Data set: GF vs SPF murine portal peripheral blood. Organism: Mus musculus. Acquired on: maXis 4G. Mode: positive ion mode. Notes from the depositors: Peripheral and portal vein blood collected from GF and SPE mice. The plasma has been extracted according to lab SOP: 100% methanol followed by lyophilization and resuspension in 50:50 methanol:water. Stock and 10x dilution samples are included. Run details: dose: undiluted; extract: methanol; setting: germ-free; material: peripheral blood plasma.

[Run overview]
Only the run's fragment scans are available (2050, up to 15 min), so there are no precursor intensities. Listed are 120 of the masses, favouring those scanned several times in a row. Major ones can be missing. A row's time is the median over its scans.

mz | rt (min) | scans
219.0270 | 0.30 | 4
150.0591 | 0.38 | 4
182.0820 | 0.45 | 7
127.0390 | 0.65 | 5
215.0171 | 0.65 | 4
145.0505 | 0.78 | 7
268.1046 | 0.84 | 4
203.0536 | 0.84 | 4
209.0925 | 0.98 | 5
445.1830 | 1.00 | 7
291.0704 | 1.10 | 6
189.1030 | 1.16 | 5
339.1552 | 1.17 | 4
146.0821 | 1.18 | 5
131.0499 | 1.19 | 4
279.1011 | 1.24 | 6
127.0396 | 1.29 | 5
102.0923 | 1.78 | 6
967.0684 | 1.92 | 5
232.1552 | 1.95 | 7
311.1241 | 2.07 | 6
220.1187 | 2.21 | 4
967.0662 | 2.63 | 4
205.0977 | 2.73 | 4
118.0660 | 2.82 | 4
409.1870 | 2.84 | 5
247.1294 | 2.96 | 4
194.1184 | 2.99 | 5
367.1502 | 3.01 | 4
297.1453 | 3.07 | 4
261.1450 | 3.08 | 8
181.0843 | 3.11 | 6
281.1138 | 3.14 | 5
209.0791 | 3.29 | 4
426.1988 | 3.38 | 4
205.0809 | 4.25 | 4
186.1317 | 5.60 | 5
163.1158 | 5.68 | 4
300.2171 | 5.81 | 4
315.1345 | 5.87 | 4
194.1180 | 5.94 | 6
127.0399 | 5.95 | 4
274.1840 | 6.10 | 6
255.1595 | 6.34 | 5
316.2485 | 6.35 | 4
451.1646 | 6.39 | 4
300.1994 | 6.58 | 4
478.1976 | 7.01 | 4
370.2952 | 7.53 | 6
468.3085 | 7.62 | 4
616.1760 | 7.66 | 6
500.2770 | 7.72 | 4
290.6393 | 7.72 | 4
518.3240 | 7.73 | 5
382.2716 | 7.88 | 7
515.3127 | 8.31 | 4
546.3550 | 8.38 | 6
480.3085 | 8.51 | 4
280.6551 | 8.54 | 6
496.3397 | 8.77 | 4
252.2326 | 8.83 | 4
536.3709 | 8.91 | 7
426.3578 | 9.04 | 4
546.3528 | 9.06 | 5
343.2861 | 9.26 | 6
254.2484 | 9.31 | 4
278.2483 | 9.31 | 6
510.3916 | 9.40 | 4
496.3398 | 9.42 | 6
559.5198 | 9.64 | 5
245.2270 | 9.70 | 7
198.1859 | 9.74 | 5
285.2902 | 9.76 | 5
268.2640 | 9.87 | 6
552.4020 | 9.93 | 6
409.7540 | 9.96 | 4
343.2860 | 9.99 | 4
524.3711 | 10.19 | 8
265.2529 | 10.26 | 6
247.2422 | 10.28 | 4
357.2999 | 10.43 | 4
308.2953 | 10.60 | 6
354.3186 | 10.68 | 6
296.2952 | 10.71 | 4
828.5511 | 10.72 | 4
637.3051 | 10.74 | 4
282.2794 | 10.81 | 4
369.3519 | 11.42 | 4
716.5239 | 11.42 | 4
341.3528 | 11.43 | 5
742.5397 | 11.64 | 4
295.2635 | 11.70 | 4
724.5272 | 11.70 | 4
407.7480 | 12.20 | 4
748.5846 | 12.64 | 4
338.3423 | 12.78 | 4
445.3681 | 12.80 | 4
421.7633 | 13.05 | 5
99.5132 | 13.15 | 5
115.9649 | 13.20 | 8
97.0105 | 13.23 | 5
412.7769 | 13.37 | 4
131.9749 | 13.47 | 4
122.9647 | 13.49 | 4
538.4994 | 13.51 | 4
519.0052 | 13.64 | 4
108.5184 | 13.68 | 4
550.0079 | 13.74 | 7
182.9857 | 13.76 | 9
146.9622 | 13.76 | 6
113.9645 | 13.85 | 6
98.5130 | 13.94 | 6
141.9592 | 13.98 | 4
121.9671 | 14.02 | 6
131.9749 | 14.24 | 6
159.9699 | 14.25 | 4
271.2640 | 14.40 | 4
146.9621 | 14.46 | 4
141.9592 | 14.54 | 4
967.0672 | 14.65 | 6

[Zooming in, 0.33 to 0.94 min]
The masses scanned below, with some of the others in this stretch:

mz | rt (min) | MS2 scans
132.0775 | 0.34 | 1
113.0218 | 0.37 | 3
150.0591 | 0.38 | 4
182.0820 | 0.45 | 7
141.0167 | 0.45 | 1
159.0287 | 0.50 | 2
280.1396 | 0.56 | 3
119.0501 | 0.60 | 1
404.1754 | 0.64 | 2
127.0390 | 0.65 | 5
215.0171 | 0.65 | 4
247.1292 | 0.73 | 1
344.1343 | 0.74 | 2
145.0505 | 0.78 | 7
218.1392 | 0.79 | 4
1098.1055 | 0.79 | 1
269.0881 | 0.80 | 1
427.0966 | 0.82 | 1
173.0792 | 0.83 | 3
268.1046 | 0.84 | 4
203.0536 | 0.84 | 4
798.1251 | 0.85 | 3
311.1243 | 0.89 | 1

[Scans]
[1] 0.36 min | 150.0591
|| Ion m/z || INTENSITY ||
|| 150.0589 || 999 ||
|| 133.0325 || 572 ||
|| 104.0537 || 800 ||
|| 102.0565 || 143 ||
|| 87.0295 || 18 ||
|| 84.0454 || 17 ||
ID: Methionine, CSCCC(N)C(=O)O; C5H11NO2S, [M+H]+. No standard was run. Estimated probability 0.91. Likely class: Carboxylic acids and derivatives.
Chance of each structure for C5H11NO2S [M+H]+:
Methionine, CSCCC(N)C(=O)O: 91%
none of these: 9%
Fragment ions:
150.0589: C5H12NO2S+ (precursor)
133.0325: C5H9O2S+ (loss of NH3)
104.0537: C4H10NS+ (loss of CH2O2)

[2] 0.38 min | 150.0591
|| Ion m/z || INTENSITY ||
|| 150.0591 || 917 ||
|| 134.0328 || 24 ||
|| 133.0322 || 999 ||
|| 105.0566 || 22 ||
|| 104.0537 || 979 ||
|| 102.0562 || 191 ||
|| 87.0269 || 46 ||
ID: Methionine, CSCCC(N)C(=O)O; C5H11NO2S, [M+H]+. No standard was run. Estimated probability 0.91. Likely class: Carboxylic acids and derivatives.
Chance of each structure for C5H11NO2S [M+H]+:
Methionine, CSCCC(N)C(=O)O: 91%
none of these: 9%
Fragment ions:
150.0591: C5H12NO2S+ (precursor)
133.0322: C5H9O2S+ (loss of NH3)
104.0537: C4H10NS+ (loss of CH2O2)
102.0562: C4H8NO2+ (loss of CH4S)
87.0269: C4H7S+ (loss of CH5NO2)

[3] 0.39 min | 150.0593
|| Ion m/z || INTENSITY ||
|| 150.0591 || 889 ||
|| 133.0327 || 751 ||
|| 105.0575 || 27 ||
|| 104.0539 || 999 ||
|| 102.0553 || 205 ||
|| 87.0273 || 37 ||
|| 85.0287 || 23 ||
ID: Methionine, CSCCC(N)C(=O)O; C5H11NO2S, [M+H]+. No standard was run. Estimated probability 0.91. Likely class: Carboxylic acids and derivatives.
Chance of each structure for C5H11NO2S [M+H]+:
Methionine, CSCCC(N)C(=O)O: 91%
none of these: 9%
Fragment ions:
150.0591: C5H12NO2S+ (precursor)
133.0327: C5H9O2S+ (loss of NH3)
104.0539: C4H10NS+ (loss of CH2O2)
102.0553: C4H8NO2+ (loss of CH4S)

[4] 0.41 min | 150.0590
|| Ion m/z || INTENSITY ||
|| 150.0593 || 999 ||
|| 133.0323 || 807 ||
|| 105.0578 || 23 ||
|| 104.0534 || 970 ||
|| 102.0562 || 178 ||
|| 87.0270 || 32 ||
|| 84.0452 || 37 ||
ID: Methionine, CSCCC(N)C(=O)O; C5H11NO2S, [M+H]+. No standard was run. Estimated probability 0.91. Likely class: Carboxylic acids and derivatives.
Chance of each structure for C5H11NO2S [M+H]+:
Methionine, CSCCC(N)C(=O)O: 91%
none of these: 9%
Fragment ions:
150.0593: C5H12NO2S+ (precursor)
133.0323: C5H9O2S+ (loss of NH3)
104.0534: C4H10NS+ (loss of CH2O2)
102.0562: C4H8NO2+ (loss of CH4S)

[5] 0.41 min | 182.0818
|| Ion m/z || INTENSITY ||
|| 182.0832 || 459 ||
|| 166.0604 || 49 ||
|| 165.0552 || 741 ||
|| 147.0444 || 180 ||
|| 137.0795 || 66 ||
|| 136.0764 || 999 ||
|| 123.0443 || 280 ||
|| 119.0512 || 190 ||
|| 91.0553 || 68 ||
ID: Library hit: Tyrosine; C9H11NO3; [M+H]+; NC(Cc1ccc(O)cc1)C(=O)O. (Carboxylic acids and derivatives).
Fragment ions:
182.0832: C9H12NO3+ (precursor)
165.0552: C9H9O3+ (loss of NH3)
147.0444: C9H7O2+ (loss of H2O + NH3)
136.0764: C8H10NO+ (loss of CH2O2)
123.0443: C7H7O2+ (loss of C2H5NO)
91.0553: C7H7+ (loss of C2H5NO3)

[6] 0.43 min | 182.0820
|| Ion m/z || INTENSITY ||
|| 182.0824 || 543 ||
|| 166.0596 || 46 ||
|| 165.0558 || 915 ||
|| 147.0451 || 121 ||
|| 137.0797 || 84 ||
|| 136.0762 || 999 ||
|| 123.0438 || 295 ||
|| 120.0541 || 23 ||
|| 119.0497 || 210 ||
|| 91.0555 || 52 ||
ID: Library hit: Tyrosine; C9H11NO3; [M+H]+; NC(Cc1ccc(O)cc1)C(=O)O. Class: Organic acids and derivatives / Carboxylic acids and derivatives.
Fragment ions:
182.0824: C9H12NO3+ (precursor)
165.0558: C9H9O3+ (loss of NH3)
147.0451: C9H7O2+ (loss of H2O + NH3)
136.0762: C8H10NO+ (loss of CH2O2)
123.0438: C7H7O2+ (loss of C2H5NO)
119.0497: C8H7O+ (loss of CH5NO2)
91.0555: C7H7+ (loss of C2H5NO3)

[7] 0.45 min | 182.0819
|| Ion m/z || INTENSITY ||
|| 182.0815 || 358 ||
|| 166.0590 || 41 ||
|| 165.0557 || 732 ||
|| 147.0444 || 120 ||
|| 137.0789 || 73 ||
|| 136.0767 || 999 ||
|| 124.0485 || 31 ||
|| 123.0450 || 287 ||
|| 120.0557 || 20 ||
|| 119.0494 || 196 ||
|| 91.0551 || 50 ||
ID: Neutral formula C9H11NO3 ([M+H]+); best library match Tyrosine, SMILES NC(Cc1ccc(O)cc1)C(=O)O. Compound class: Carboxylic acids and derivatives.
Fragment ions:
182.0815: C9H12NO3+ (precursor)
165.0557: C9H9O3+ (loss of NH3)
147.0444: C9H7O2+ (loss of H2O + NH3)
136.0767: C8H10NO+ (loss of CH2O2)
123.0450: C7H7O2+ (loss of C2H5NO)
119.0494: C8H7O+ (loss of CH5NO2)
91.0551: C7H7+ (loss of C2H5NO3)

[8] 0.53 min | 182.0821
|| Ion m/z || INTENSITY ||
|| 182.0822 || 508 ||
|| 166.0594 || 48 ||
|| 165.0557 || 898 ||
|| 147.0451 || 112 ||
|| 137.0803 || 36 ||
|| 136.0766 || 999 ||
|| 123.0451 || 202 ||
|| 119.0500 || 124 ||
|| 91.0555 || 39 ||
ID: Putatively Tyrosine (C9H11NO3, [M+H]+): NC(Cc1ccc(O)cc1)C(=O)O. Belongs to Carboxylic acids and derivatives.
Fragment ions:
182.0822: C9H12NO3+ (precursor)
165.0557: C9H9O3+ (loss of NH3)
147.0451: C9H7O2+ (loss of H2O + NH3)
136.0766: C8H10NO+ (loss of CH2O2)
123.0451: C7H7O2+ (loss of C2H5NO)
119.0500: C8H7O+ (loss of CH5NO2)
91.0555: C7H7+ (loss of C2H5NO3)

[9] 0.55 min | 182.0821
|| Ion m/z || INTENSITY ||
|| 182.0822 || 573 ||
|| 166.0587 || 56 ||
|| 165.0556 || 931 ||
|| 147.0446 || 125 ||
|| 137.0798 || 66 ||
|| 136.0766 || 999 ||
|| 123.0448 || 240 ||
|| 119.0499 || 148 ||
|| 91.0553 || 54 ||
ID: [M+H]+, C9H11NO3, NC(Cc1ccc(O)cc1)C(=O)O, Tyrosine [level 2]. Compound class: Organic acids and derivatives / Carboxylic acids and derivatives.
Fragment ions:
182.0822: C9H12NO3+ (precursor)
165.0556: C9H9O3+ (loss of NH3)
147.0446: C9H7O2+ (loss of H2O + NH3)
136.0766: C8H10NO+ (loss of CH2O2)
123.0448: C7H7O2+ (loss of C2H5NO)
119.0499: C8H7O+ (loss of CH5NO2)
91.0553: C7H7+ (loss of C2H5NO3)

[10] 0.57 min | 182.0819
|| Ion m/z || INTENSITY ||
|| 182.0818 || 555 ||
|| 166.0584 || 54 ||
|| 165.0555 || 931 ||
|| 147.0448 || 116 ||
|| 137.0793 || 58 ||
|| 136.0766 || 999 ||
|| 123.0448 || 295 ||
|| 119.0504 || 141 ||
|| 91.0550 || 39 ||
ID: Neutral formula C9H11NO3 ([M+H]+); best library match Tyrosine, SMILES NC(Cc1ccc(O)cc1)C(=O)O. Class: Organic acids and derivatives > Carboxylic acids and derivatives.
Fragment ions:
182.0818: C9H12NO3+ (precursor)
165.0555: C9H9O3+ (loss of NH3)
147.0448: C9H7O2+ (loss of H2O + NH3)
136.0766: C8H10NO+ (loss of CH2O2)
123.0448: C7H7O2+ (loss of C2H5NO)
119.0504: C8H7O+ (loss of CH5NO2)

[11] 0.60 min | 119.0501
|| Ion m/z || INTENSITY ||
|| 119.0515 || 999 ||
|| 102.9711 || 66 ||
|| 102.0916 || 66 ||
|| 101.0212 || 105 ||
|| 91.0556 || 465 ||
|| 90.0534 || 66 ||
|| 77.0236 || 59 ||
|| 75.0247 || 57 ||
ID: Neutral losses: CO to 91.0556. Formula: undetermined. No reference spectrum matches.

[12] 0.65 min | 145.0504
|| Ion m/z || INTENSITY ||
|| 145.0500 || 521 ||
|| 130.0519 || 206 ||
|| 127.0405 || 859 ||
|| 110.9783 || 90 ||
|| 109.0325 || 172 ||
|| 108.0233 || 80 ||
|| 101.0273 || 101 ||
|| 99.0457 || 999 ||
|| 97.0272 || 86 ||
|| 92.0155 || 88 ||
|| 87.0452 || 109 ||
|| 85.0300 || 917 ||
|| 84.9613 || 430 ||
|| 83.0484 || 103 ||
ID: Neutral losses: H2O to 127.0405, CH2O2 to 99.0457, C2H4O2 to 85.0300. Low-mass fragments fit 87.0452 C4H7O2+. Formula: undetermined. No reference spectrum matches.

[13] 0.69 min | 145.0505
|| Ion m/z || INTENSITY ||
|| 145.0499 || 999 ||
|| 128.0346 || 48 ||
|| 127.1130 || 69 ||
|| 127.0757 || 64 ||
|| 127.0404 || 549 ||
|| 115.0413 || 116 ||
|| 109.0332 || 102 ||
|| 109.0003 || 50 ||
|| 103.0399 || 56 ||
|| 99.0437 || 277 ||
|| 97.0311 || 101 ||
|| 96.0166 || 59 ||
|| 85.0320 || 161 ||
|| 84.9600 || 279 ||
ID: Neutral losses: H2O to 127.0404, CH2O to 115.0413, C2H2O to 103.0399. Low-mass fragments fit 127.0404 C6H7O3+, 103.0399 C4H7O3+. Formula: undetermined. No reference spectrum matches.

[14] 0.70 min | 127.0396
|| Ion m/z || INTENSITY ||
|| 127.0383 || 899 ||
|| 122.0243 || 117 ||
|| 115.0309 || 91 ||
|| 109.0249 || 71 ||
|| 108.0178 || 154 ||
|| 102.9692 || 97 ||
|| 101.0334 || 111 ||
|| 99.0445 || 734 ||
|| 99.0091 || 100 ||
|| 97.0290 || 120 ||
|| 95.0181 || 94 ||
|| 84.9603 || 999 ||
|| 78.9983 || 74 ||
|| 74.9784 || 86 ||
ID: Ion formula probably C6H7O3+. This scan alone may not settle the call.

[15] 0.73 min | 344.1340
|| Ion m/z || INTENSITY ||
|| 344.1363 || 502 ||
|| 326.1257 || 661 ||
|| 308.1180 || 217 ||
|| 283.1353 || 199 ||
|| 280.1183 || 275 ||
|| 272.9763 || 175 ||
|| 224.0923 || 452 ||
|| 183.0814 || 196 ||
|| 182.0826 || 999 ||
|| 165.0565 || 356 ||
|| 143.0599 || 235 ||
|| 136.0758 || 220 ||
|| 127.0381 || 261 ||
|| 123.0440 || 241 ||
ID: Ion formula C15H22NO8+; adduct and structure open. Estimated probability 0.96.
Fragment ions:
344.1363: C15H22NO8+ (precursor)
326.1257: C15H20NO7+ (loss of H2O)
280.1183: C14H18NO5+ (loss of CH2O2 + H2O)
224.0923: C11H14NO4+
183.0814: C13H11O+
182.0826: C9H12NO3+
165.0565: C9H9O3+
136.0758: C8H10NO+
123.0440: C7H7O2+

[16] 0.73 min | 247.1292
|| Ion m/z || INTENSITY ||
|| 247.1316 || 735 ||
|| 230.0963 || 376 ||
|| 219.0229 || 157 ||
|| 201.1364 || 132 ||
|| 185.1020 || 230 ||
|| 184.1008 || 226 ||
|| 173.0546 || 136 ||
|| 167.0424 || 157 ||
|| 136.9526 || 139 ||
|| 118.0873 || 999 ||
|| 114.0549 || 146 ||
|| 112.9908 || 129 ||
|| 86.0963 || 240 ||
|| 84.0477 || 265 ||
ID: C10H19N2O5+; most likely C10H18N2O5 as [M+H]+. No structure assigned.

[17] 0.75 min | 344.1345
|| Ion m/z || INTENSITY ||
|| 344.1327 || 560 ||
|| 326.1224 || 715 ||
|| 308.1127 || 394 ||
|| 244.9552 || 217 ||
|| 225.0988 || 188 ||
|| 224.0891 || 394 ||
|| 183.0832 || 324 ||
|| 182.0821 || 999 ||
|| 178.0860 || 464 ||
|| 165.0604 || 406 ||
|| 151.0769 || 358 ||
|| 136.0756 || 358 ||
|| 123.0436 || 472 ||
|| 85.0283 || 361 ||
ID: Neutral losses: C6H10O5 to 182.0821. Low-mass fragments fit 151.0769 C9H11O2+, 85.0283 C4H5O2+. Formula: undetermined. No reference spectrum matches.

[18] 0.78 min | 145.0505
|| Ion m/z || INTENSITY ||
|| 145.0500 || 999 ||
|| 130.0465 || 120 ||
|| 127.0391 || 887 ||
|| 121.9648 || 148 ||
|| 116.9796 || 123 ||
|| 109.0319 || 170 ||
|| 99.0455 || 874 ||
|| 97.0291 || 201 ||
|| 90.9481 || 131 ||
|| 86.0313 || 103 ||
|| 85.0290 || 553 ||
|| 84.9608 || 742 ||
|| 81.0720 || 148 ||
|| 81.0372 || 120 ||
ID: Neutral losses: CH2O2 to 99.0455, C2H4O2 to 85.0290. Low-mass fragments fit 97.0291 C5H5O2+, 85.0290 C4H5O2+. Formula: undetermined. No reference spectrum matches.

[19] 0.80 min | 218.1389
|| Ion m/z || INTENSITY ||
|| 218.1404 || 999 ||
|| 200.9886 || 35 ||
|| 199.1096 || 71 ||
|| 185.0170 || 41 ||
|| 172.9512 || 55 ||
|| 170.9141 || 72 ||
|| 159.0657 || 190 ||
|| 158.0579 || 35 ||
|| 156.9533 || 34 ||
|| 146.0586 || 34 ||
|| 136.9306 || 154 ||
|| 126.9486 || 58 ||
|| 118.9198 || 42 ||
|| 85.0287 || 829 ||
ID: Ion formula C10H20NO4+; adduct and structure open. Estimated probability 0.96.
Fragment ions:
218.1404: C10H20NO4+ (precursor)
159.0657: C7H11O4+ (loss of C3H9N)
85.0287: C4H5O2+

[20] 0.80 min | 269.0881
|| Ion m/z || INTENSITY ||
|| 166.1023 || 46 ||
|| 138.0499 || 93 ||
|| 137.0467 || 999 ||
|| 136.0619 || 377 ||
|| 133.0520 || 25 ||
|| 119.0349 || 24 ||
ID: Level 3: C10H12N4O5 | [M+H]+ | Inosine or isomer | OCC1OC(n2cnc3c(O)ncnc32)C(O)C1O The spectrum does not separate it from Allopurinol riboside (OCC1OC(n2ncc3c(O)ncnc32)C(O)C1O). Compound class: Nucleosides, nucleotides, and analogues > Purine nucleosides.
Fragment ions:
137.0467: C5H5N4O+
119.0349: C4H7O4+

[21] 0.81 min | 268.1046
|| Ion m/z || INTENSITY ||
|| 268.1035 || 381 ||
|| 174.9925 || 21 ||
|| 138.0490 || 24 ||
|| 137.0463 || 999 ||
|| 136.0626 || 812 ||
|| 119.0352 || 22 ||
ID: [M+H]+ of C10H13N5O4, probably Adenosine, Nc1ncnc2c1ncn2C1OC(CO)C(O)C1O. Estimated probability 0.80. Likely class: Purine nucleosides.
Chance of each structure for C10H13N5O4 [M+H]+:
Adenosine, Nc1ncnc2c1ncn2C1OC(CO)C(O)C1O: 80%
none of these: 20%
Fragment ions:
268.1035: C10H14N5O4+ (precursor)
137.0463: C5H5N4O+
136.0626: C5H6N5+ protonated adenine

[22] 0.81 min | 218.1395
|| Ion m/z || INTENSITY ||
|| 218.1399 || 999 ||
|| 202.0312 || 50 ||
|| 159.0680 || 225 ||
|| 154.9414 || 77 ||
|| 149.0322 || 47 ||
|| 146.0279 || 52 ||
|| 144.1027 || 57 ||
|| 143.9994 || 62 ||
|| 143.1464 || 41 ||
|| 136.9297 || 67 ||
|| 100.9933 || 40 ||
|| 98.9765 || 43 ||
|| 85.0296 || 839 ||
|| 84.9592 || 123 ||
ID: Ion formula C10H20NO4+; adduct and structure open. Estimated probability 0.94.
Fragment ions:
218.1399: C10H20NO4+ (precursor)
144.1027: C7H14NO2+ (loss of C3H6O2)
85.0296: C4H5O2+

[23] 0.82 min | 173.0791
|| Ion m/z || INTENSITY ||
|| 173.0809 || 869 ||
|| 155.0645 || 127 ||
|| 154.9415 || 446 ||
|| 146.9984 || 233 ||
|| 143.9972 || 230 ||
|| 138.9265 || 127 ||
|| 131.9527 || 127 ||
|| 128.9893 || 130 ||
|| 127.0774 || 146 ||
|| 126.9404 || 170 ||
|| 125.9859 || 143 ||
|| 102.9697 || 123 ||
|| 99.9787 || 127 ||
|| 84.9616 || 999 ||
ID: Reads as inorganic or metal-containing ion. This scan alone may not settle the call. Estimated probability 0.78.

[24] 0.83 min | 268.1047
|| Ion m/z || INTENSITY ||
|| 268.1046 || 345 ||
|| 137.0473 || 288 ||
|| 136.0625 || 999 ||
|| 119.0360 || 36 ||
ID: [M+H]+ of C10H13N5O4, probably Adenosine, Nc1ncnc2c1ncn2C1OC(CO)C(O)C1O. Estimated probability 0.84. Likely class: Purine nucleosides.
Chance of each structure for C10H13N5O4 [M+H]+:
Adenosine, Nc1ncnc2c1ncn2C1OC(CO)C(O)C1O: 84%
none of these: 16%
Fragment ions:
268.1046: C10H14N5O4+ (precursor)
137.0473: C5H5N4O+
136.0625: C5H6N5+ protonated adenine

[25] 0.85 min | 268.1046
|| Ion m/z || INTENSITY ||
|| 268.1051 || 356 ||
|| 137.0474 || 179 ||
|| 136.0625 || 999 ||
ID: C10H14N5O4+; most likely C10H13N5O4 as [M+H]+. No structure assigned. Estimated probability 0.77.
Chance of each structure for C10H13N5O4 [M+H]+:
Adenosine, Nc1ncnc2c1ncn2C1OC(CO)C(O)C1O: 38%
2-(hydroxymethyl)-5-(2-imino-1H-purin-9-yl)oxolane-3,4-diol, N=c1nc2c(c[nH]1)ncn2C1OC(CO)C(O)C1O: 5%
Nc1nncc2c1ncn2C1OC(CO)C(O)C1O: 3%
none of these: 54%
Fragment ions:
268.1051: C10H14N5O4+ (precursor)
137.0474: C5H5N4O+
136.0625: C5H6N5+

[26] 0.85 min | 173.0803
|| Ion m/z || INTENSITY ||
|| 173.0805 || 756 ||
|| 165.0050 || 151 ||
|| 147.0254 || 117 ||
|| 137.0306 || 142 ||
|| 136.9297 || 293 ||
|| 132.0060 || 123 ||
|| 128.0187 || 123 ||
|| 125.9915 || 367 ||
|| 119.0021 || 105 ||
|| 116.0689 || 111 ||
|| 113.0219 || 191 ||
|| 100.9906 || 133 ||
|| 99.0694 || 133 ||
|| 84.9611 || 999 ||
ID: Reads as inorganic or metal-containing ion. This scan alone may not settle the call. Estimated probability 0.70.

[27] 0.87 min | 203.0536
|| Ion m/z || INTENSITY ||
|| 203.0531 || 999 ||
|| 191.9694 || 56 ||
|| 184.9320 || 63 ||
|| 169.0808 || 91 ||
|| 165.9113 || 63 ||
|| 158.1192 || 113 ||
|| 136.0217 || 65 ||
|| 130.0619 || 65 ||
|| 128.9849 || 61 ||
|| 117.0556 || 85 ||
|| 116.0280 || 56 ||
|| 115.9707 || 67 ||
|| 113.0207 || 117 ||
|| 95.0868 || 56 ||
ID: Low-mass fragments fit 117.0556 C5H9O3+. Formula: undetermined. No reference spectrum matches.

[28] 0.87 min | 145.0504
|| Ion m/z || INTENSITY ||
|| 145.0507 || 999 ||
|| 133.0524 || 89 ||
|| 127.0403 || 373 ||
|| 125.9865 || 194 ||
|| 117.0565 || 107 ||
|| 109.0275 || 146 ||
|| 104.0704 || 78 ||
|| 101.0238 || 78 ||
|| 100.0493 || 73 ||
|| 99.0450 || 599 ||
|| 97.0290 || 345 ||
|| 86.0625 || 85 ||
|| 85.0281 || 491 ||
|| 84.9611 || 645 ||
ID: Neutral losses: H2O to 127.0403, CO to 117.0565, CH2O2 to 99.0450. Low-mass fragments fit 127.0403 C6H7O3+, 101.0238 C4H5O3+, 99.0450 C5H7O2+, 97.0290 C5H5O2+. Formula: undetermined. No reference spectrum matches.

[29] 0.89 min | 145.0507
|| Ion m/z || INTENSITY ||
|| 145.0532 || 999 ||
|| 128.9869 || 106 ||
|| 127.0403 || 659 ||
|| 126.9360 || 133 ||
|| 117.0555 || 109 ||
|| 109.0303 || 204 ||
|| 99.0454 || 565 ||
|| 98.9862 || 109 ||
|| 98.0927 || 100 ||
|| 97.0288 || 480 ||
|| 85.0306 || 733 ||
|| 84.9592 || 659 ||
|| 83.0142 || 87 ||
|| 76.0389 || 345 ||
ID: Neutral losses: H2O to 127.0403, 2 H2O to 109.0303, CH2O2 to 99.0454, C2H4O2 to 85.0306. Low-mass fragments fit 127.0403 C6H7O3+, 117.0555 C5H9O3+, 97.0288 C5H5O2+. Formula: undetermined. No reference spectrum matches.

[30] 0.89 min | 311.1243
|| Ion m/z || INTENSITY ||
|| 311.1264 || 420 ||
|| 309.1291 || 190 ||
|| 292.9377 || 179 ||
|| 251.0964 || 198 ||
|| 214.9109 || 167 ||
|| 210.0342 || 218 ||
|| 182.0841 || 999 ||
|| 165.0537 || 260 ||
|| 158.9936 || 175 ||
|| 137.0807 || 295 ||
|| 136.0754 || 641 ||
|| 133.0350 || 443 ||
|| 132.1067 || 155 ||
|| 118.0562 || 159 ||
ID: [M+H]+ of C14H18N2O6; a weak lead is Glutamyltyrosine, NC(CCC(=O)NC(Cc1ccc(O)cc1)C(=O)O)C(=O)O or something close to it.

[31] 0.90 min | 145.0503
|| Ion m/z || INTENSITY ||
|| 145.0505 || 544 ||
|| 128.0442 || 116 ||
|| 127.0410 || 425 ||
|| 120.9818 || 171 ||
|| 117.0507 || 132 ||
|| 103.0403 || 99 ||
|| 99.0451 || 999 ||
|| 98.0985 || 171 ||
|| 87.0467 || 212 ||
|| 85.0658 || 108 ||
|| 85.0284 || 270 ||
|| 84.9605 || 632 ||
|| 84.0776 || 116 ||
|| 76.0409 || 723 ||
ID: Neutral losses: H2O to 127.0410, CH2O2 to 99.0451. Low-mass fragments fit 99.0451 C5H7O2+, 85.0658 C5H9O+, 85.0284 C4H5O2+. Formula: undetermined. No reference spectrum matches.

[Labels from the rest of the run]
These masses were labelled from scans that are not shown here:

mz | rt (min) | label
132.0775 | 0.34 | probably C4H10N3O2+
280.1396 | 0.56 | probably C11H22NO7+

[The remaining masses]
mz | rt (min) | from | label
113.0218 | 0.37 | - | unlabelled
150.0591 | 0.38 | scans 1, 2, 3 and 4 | Methionine, C5H11NO2S [M+H]+
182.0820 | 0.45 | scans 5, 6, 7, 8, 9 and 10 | putatively Tyrosine, C9H11NO3 [M+H]+
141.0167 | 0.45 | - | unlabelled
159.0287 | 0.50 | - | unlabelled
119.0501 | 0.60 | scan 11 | unlabelled
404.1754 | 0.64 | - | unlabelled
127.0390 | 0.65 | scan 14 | tentatively C6H7O3+
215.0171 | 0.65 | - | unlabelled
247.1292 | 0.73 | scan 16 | probably C10H18N2O5 [M+H]+
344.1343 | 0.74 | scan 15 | C15H22NO8+
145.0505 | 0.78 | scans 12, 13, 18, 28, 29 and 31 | unlabelled
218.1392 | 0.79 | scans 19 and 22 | C10H20NO4+
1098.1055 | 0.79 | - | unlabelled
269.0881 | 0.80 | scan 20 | tentatively Inosine or an isomer, C10H12N4O5 [M+H]+
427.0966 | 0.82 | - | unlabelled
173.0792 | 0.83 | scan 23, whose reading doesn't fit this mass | unlabelled
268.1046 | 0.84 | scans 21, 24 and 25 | likely Adenosine, C10H13N5O4 [M+H]+
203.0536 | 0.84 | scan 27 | unlabelled
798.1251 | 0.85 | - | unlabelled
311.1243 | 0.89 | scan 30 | tentatively Glutamyltyrosine or an isomer, C14H18N2O6 [M+H]+